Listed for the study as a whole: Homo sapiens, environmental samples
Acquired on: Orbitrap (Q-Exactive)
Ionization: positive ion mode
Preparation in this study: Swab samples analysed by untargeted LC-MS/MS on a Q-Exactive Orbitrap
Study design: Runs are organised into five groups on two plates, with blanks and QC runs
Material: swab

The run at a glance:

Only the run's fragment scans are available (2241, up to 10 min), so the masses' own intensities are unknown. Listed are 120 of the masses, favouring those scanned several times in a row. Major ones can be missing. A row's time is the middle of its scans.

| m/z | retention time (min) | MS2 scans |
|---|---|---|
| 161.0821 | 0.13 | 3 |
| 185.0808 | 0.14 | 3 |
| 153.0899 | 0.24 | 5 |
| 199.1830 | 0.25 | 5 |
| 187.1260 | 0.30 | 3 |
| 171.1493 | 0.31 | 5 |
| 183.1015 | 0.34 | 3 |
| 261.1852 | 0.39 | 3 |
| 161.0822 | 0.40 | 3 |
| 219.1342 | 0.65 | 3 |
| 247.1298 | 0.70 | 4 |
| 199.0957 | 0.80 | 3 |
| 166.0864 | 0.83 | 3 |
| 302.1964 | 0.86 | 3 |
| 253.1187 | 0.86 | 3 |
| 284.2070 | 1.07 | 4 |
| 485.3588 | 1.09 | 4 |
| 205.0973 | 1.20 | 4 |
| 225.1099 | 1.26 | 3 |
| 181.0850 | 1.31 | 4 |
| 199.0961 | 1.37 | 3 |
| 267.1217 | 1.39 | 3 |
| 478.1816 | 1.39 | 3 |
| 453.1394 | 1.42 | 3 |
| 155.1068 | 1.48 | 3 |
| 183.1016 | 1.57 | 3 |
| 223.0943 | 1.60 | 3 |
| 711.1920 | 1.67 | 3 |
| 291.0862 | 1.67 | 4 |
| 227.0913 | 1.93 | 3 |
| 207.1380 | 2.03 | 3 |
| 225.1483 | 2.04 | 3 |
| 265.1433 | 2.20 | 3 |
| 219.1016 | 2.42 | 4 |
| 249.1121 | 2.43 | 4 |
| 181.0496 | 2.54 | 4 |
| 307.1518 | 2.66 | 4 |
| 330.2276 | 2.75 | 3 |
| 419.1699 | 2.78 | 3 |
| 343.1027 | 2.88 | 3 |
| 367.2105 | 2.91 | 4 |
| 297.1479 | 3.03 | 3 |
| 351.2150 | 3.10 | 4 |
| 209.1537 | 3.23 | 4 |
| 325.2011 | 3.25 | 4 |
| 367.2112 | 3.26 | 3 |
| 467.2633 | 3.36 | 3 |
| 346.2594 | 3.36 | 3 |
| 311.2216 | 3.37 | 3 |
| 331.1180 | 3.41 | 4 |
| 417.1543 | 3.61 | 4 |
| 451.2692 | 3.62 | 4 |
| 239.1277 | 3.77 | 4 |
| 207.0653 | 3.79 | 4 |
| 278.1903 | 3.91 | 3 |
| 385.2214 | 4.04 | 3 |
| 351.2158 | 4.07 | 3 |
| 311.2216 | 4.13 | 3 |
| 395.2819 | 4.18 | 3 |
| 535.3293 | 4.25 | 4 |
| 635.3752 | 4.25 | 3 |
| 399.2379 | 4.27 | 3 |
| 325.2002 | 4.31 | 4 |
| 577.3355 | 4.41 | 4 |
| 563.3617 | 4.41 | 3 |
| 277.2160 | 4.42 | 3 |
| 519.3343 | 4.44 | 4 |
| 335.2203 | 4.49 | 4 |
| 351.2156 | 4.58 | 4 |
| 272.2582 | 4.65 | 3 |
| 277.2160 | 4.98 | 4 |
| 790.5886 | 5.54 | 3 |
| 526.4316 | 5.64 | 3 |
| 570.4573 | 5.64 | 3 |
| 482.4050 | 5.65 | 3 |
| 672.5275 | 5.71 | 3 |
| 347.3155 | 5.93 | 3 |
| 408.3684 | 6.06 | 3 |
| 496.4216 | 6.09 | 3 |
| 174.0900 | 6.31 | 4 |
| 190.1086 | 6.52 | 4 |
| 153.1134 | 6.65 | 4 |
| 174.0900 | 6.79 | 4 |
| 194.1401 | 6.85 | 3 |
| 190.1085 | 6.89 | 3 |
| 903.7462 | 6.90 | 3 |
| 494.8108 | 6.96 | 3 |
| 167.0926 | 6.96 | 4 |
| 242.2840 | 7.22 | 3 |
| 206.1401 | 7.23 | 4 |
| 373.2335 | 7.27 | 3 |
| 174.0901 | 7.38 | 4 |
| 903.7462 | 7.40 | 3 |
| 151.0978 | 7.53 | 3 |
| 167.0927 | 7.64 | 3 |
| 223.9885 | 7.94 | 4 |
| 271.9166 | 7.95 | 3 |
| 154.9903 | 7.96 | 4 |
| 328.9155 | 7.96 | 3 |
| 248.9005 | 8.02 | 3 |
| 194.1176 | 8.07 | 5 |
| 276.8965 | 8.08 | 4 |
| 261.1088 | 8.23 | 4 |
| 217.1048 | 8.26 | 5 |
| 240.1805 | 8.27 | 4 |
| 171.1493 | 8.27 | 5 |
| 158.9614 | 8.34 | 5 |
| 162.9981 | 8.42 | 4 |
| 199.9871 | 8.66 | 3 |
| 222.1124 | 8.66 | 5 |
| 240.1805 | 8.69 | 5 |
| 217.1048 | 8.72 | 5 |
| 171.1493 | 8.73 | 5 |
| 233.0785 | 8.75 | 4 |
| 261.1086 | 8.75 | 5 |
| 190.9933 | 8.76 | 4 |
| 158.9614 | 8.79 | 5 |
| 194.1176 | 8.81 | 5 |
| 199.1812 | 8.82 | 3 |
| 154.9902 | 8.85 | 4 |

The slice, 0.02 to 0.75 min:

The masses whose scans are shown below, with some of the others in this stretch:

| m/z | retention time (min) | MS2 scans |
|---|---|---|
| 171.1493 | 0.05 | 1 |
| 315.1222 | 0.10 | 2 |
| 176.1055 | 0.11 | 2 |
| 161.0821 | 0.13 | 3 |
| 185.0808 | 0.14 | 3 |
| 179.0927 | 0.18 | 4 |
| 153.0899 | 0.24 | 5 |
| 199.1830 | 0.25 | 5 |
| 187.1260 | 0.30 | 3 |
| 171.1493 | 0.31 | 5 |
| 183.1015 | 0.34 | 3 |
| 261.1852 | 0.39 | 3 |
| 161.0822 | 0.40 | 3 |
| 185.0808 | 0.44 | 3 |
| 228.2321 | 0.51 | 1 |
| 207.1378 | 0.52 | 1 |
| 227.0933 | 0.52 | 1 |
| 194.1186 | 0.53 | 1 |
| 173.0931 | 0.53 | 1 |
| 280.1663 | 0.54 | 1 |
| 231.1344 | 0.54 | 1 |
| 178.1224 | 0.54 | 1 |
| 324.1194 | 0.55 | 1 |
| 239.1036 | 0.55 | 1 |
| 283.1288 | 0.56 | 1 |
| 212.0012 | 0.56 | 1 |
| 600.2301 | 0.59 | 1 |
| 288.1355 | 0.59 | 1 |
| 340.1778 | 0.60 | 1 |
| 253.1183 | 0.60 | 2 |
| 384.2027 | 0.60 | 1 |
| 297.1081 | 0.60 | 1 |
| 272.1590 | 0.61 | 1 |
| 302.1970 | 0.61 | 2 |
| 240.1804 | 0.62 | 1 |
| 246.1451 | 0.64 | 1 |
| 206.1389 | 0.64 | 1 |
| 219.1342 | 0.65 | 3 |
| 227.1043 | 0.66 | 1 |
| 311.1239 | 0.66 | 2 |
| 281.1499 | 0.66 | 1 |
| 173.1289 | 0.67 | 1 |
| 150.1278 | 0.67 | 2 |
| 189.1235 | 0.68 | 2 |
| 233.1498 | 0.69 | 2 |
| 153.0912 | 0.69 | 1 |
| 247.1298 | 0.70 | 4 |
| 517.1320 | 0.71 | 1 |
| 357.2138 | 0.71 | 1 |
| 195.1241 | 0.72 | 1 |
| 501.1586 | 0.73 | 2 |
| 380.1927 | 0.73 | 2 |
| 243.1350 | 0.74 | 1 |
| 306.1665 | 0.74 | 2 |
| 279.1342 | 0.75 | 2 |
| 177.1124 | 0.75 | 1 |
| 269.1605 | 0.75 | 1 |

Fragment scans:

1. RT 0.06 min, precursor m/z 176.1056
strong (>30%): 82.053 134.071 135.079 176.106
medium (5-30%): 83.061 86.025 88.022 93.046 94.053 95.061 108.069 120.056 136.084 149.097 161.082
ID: Small ions: 161.082 C8H9N4+, 134.071 C7H8N3+, 120.056 C6H6N3+.

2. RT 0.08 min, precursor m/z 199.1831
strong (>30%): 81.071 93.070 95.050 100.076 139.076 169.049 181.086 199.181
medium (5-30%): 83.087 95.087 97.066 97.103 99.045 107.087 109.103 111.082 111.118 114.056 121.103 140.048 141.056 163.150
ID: No confident match or formula.

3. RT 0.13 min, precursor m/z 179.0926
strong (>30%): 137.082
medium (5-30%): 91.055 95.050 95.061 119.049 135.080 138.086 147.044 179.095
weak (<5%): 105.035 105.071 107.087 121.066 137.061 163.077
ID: Best ion formula, uncertain: C8H11N4O+. A better scan would help confirm this. Estimated probability 0.78.
Peak formulas, by exact mass:
- m/z 179.095 C8H11N4O+ (precursor)
- m/z 137.082 C6H9N4+ loss of C2H2O
- m/z 95.061 C5H7N2+ loss of C3H4N2O
- m/z 95.050 C6H7O+ loss of C2H4N4

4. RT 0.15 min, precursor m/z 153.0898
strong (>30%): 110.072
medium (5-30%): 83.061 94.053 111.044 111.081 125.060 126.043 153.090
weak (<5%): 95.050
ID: Likely formula C9H12O2 ([M+H]+, ion C9H13O2+).

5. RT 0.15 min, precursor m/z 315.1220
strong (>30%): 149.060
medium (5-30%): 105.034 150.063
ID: Likely Diethylene glycol dibenzoate, O=C(OCCOCCOC(=O)c1ccccc1)c1ccccc1 or a close isomer (C18H18O5, [M+H]+). Estimated probability 0.89.
Peak formulas, by exact mass:
- m/z 149.060 C9H9O2+
- m/z 105.034 C7H5O+
Candidates for C18H18O5 [M+H]+, with the chance of each:
- Diethylene glycol dibenzoate, O=C(OCCOCCOC(=O)c1ccccc1)c1ccccc1 42%
- something else 58%

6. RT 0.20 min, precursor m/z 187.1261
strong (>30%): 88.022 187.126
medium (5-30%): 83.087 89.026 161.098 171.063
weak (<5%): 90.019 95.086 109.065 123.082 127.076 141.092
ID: Likely 3-cyclohexyl-1,1-dimethylthiourea, CN(C)C(=S)NC1CCCCC1 (C9H18N2S, [M+H]+). A better scan would help confirm this. Estimated probability 0.73.
Peak formulas, by exact mass:
- m/z 187.126 C9H19N2S+ (precursor)
- m/z 95.086 C7H11+ loss of C2H8N2S
- m/z 88.022 C3H6NS+ loss of C6H13N
Candidates for C9H18N2S [M+H]+, with the chance of each:
- 3-cyclohexyl-1,1-dimethylthiourea, CN(C)C(=S)NC1CCCCC1 73%
- something else 27%

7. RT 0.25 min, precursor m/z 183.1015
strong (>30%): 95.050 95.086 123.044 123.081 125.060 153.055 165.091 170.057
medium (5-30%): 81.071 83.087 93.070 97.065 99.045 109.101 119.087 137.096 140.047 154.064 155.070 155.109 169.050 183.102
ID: Likely formula C10H14O3 ([M+H]+, ion C10H15O3+). Estimated probability 0.85.
Peak formulas, by exact mass:
- m/z 183.102 C10H15O3+ (precursor)
- m/z 165.091 C10H13O2+ loss of H2O
- m/z 155.070 C8H11O3+ loss of C2H4
- m/z 153.055 C8H9O3+ loss of C2H6
- m/z 140.047 C7H8O3+•
- m/z 137.096 C9H13O+ loss of CH2O2
- m/z 125.060 C7H9O2+ loss of C3H6O
- m/z 123.044 C7H7O2+ loss of C3H8O
- m/z 109.101 C8H13+ loss of C2H2O3
- m/z 99.045 C5H7O2+ loss of C5H8O
- m/z 97.065 C6H9O+ loss of C4H6O2
- m/z 95.086 C7H11+ loss of C3H4O3
- m/z 95.050 C6H7O+ loss of C4H8O2
- m/z 93.070 C7H9+ loss of C3H6O3
- m/z 81.071 C6H9+

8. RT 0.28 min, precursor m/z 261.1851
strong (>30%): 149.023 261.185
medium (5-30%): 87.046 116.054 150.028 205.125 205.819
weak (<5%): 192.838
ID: Best ion formula, uncertain: C17H25O2+. A better scan would help confirm this.

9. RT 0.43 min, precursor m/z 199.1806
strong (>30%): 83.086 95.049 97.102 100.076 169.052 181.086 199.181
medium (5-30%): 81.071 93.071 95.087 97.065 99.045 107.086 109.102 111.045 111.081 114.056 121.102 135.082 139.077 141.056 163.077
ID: Best ion formula, uncertain: C11H23N2O+. This ion alone may not settle the call.

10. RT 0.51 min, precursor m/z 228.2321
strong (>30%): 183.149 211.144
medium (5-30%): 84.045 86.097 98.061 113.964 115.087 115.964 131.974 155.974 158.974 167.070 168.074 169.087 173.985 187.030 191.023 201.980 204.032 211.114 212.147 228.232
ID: Best ion formula, uncertain: C14H30NO+. A better scan would help confirm this. Some main peaks are unassigned, so the spectrum may be mixed.

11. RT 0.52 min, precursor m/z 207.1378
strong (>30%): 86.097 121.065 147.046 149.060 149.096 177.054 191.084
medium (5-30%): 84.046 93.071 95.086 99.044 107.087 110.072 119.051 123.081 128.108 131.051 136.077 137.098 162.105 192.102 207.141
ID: Small ions: 149.096 C10H13O+, 121.065 C8H9O+, 99.044 C5H7O2+, 95.086 C7H11+, 86.097 C5H12N+.

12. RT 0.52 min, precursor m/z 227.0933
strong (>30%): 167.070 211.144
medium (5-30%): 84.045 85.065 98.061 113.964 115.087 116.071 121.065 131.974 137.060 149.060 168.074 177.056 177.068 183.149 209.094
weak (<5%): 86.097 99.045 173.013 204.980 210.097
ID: Likely formula C11H14O5 ([M+H]+, ion C11H15O5+). Some main peaks are unassigned, so the spectrum may be mixed.

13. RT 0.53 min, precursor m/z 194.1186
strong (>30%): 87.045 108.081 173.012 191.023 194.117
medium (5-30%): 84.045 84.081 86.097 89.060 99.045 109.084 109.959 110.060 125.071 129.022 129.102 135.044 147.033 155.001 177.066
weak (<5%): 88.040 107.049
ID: Mass differences fit C3H9N to 135.044. Small ions: 110.060 C6H8NO+, 108.081 C7H10N+, 107.049 C7H7O+, 99.045 C5H7O2+, 89.060 C4H9O2+, 88.040 C3H6NO2+, 87.045 C4H7O2+, 86.097 C5H12N+, 84.081 C5H10N+, 84.045 C4H6NO+.

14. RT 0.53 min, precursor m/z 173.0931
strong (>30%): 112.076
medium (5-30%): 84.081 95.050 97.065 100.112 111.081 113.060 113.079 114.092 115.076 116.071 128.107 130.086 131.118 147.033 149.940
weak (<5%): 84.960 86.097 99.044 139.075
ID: Likely formula C7H12N2O3 ([M+H]+, ion C7H13N2O3+). Estimated probability 0.85.
Peak formulas, by exact mass:
- m/z 130.086 C6H12NO2+ loss of HNCO
- m/z 116.071 C5H10NO2+ loss of C2H3NO
- m/z 115.076 C6H11O2+ loss of CH2N2O
- m/z 114.092 C6H12NO+ loss of CHNO2
- m/z 113.060 C6H9O2+ loss of CH4N2O
- m/z 112.076 C6H10NO+ loss of CH3NO2
- m/z 99.044 C5H7O2+ loss of C2H6N2O
- m/z 97.065 C6H9O+ loss of CH4N2O2
- m/z 95.050 C6H7O+ loss of CH6N2O2
- m/z 86.097 C5H12N+ loss of C2HNO3
- m/z 84.081 C5H10N+ loss of C2H3NO3

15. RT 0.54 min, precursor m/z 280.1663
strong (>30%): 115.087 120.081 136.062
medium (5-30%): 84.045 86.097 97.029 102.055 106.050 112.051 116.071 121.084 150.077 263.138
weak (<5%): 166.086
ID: Best ion formula, uncertain: C14H22N3O3+. A better scan would help confirm this. Estimated probability 0.70.
Peak formulas, by exact mass:
- m/z 263.138 C14H19N2O3+ loss of NH3
- m/z 166.086 C9H12NO2+
- m/z 120.081 C8H10N+
- m/z 116.071 C5H10NO2+
- m/z 115.087 C5H11N2O+
- m/z 112.051 C4H6N3O+
- m/z 106.050 C3H8NO3+
- m/z 102.055 C4H8NO2+
- m/z 97.029 C5H5O2+
- m/z 86.097 C5H12N+
- m/z 84.045 C4H6NO+

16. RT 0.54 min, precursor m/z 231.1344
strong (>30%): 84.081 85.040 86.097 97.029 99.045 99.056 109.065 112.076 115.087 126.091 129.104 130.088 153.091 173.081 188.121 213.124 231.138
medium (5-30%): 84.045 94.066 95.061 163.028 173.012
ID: Best ion formula, uncertain: C10H19N2O4+. Estimated probability 0.83.
Peak formulas, by exact mass:
- m/z 213.124 C10H17N2O3+ loss of H2O
- m/z 173.081 C8H13O4+ loss of C2H6N2
- m/z 153.091 C9H13O2+ loss of CH6N2O2
- m/z 126.091 C7H12NO+
- m/z 115.087 C5H11N2O+
- m/z 112.076 C6H10NO+
- m/z 109.065 C7H9O+
- m/z 99.056 C4H7N2O+
- m/z 99.045 C5H7O2+
- m/z 97.029 C5H5O2+
- m/z 95.061 C5H7N2+
- m/z 94.066 C6H8N+
- m/z 86.097 C5H12N+
- m/z 85.040 C3H5N2O+
- m/z 84.081 C5H10N+
- m/z 84.045 C4H6NO+

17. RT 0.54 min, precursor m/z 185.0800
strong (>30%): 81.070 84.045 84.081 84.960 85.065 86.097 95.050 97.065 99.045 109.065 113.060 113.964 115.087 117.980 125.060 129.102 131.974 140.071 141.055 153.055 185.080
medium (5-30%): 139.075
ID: Mass differences fit CH4O to 153.055, CH2O2 to 139.075, C2H4O2 to 125.060. Small ions: 153.055 C8H9O3+, 141.055 C7H9O3+, 140.071 C7H10NO2+, 125.060 C7H9O2+, 115.087 C5H11N2O+, 113.060 C6H9O2+, 109.065 C7H9O+, 99.045 C5H7O2+, 97.065 C6H9O+, 95.050 C6H7O+, 85.065 C5H9O+, 81.070 C6H9+.

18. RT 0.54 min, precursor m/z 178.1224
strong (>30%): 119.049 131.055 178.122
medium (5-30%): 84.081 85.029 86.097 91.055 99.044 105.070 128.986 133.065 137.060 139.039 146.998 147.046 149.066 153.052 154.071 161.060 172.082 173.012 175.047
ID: Likely formula C11H15NO ([M+H]+, ion C11H16NO+).

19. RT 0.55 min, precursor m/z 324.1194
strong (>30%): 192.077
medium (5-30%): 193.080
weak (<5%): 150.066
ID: Mass differences fit C5H8O4 to 192.077. Candidate ion formulas, none certain: C14H18N3O6+ 0.58. If right, neutral C14H17N3O6, [M+H]+. If C14H18N3O6+: fragment formulas: 192.077 C9H10N3O2+, 150.066 C7H8N3O+.

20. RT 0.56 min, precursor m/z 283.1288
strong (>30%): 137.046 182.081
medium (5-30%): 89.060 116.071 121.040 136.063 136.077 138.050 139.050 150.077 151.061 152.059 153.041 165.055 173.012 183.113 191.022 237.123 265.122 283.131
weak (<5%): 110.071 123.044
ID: Best ion formula, uncertain: C13H19N2O5+. A better scan would help confirm this.

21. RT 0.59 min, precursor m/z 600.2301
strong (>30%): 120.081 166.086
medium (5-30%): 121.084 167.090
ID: Small ions: 120.081 C8H10N+.

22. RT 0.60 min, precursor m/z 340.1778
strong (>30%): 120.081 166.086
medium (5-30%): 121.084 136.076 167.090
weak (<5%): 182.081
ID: Small ions: 136.076 C8H10NO+, 120.081 C8H10N+.

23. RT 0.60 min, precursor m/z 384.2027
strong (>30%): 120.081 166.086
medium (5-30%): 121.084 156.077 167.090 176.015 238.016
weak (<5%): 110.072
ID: Small ions: 156.077 C6H10N3O2+, 120.081 C8H10N+. Candidate ion formulas, none certain: C20H26N5O3+ 0.25.

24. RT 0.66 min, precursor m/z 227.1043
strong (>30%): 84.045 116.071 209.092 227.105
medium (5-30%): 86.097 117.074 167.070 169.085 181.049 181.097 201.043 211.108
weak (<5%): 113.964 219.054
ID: Small ions: 116.071 C5H10NO2+, 86.097 C5H12N+, 84.045 C4H6NO+.

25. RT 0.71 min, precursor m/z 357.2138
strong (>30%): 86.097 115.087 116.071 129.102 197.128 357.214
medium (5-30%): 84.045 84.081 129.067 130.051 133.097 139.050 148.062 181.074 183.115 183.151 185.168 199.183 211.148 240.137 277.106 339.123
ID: Likely formula C16H28N4O5 ([M+H]+, ion C16H29N4O5+). Estimated probability 0.75.
Peak formulas, by exact mass:
- m/z 357.214 C16H29N4O5+ (precursor)
- m/z 197.128 C10H17N2O2+
- m/z 139.050 C6H7N2O2+
- m/z 133.097 C5H13N2O2+
- m/z 129.102 C6H13N2O+
- m/z 116.071 C5H10NO2+
- m/z 115.087 C5H11N2O+
- m/z 86.097 C5H12N+
- m/z 84.081 C5H10N+
- m/z 84.045 C4H6NO+

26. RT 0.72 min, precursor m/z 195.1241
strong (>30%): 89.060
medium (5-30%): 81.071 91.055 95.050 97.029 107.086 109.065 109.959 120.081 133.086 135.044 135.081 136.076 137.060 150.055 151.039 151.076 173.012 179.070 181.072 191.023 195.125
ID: Small ions: 136.076 C8H10NO+, 133.086 C6H13O3+, 120.081 C8H10N+, 89.060 C4H9O2+.

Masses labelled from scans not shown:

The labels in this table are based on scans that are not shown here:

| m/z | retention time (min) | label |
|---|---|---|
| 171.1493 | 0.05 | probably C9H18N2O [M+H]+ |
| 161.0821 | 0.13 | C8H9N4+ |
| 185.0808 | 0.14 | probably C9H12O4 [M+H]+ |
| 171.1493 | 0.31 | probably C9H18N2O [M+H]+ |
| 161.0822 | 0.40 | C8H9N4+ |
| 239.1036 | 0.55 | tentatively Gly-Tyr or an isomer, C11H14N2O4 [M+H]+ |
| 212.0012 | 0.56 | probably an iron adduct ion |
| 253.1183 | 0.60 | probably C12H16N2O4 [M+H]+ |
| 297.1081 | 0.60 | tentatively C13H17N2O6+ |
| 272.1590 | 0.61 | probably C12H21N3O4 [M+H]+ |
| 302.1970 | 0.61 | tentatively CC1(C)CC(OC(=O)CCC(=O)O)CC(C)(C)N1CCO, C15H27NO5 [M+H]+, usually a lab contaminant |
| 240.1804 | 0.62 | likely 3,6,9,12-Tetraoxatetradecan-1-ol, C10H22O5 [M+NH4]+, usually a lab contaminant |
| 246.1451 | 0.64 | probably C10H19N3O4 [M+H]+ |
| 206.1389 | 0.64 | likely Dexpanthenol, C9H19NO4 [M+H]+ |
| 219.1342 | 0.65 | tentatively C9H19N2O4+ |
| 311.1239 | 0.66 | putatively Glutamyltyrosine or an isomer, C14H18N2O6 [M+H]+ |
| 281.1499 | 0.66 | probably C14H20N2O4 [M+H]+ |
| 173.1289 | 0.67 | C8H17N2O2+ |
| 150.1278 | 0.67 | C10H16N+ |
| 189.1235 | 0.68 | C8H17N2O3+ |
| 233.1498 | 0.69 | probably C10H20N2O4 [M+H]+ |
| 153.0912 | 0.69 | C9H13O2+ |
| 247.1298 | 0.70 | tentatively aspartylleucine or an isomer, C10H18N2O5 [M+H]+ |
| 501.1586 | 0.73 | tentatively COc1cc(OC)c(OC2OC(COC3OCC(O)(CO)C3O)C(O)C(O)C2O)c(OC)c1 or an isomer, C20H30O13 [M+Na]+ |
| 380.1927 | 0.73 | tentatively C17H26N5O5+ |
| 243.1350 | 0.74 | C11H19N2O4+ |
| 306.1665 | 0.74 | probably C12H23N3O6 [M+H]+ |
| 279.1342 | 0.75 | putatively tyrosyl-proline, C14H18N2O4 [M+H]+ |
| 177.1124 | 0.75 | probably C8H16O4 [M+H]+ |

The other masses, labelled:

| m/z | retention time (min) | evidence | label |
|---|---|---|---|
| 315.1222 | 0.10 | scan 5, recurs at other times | likely Diethylene glycol dibenzoate or an isomer, C18H18O5 [M+H]+, usually a lab contaminant (perhaps background, or a peak's tail) |
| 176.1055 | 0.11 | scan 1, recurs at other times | unlabelled (perhaps background, or a peak's tail) |
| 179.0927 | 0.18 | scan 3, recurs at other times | tentatively C8H11N4O+ (perhaps background, or a peak's tail) |
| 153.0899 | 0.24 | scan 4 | probably C9H12O2 [M+H]+ |
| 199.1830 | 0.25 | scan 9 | tentatively C11H23N2O+ |
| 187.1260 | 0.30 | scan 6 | likely 3-cyclohexyl-1,1-dimethylthiourea, C9H18N2S [M+H]+ |
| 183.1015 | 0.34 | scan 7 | probably C10H14O3 [M+H]+ |
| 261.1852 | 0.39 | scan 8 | tentatively C17H25O2+ |
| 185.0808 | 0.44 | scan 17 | unlabelled |
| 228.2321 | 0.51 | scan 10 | tentatively C14H30NO+ (the spectrum may be mixed) |
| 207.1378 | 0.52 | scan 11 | unlabelled |
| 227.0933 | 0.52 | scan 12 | probably C11H14O5 [M+H]+ (the spectrum may be mixed) |
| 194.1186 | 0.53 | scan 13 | unlabelled |
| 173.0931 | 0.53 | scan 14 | probably C7H12N2O3 [M+H]+ |
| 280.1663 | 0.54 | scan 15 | tentatively C14H22N3O3+ |
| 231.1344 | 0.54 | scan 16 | tentatively C10H19N2O4+ |
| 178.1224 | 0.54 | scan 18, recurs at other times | probably C11H15NO [M+H]+ (perhaps background, or a peak's tail) |
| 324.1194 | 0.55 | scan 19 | unlabelled |
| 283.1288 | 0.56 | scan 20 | tentatively C13H19N2O5+ |
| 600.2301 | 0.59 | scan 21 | unlabelled |
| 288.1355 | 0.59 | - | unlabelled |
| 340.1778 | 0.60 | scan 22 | unlabelled |
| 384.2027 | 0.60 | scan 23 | unlabelled |
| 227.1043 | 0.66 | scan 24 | unlabelled |
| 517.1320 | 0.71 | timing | probably [M+K]+ of the molecule that gives 501.1586 (C20H30O13) |
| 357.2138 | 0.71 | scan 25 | probably C16H28N4O5 [M+H]+ |
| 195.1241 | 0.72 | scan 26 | unlabelled |
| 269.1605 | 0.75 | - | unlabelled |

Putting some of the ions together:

- At 0.73 min, 2 masses probably come from one molecule, tentatively COc1cc(OC)c(OC2OC(COC3OCC(O)(CO)C3O)C(O)C(O)C2O)c(OC)c1 or an isomer (C20H30O13): 501.1586 [M+Na]+ and 517.1320 [M+K]+.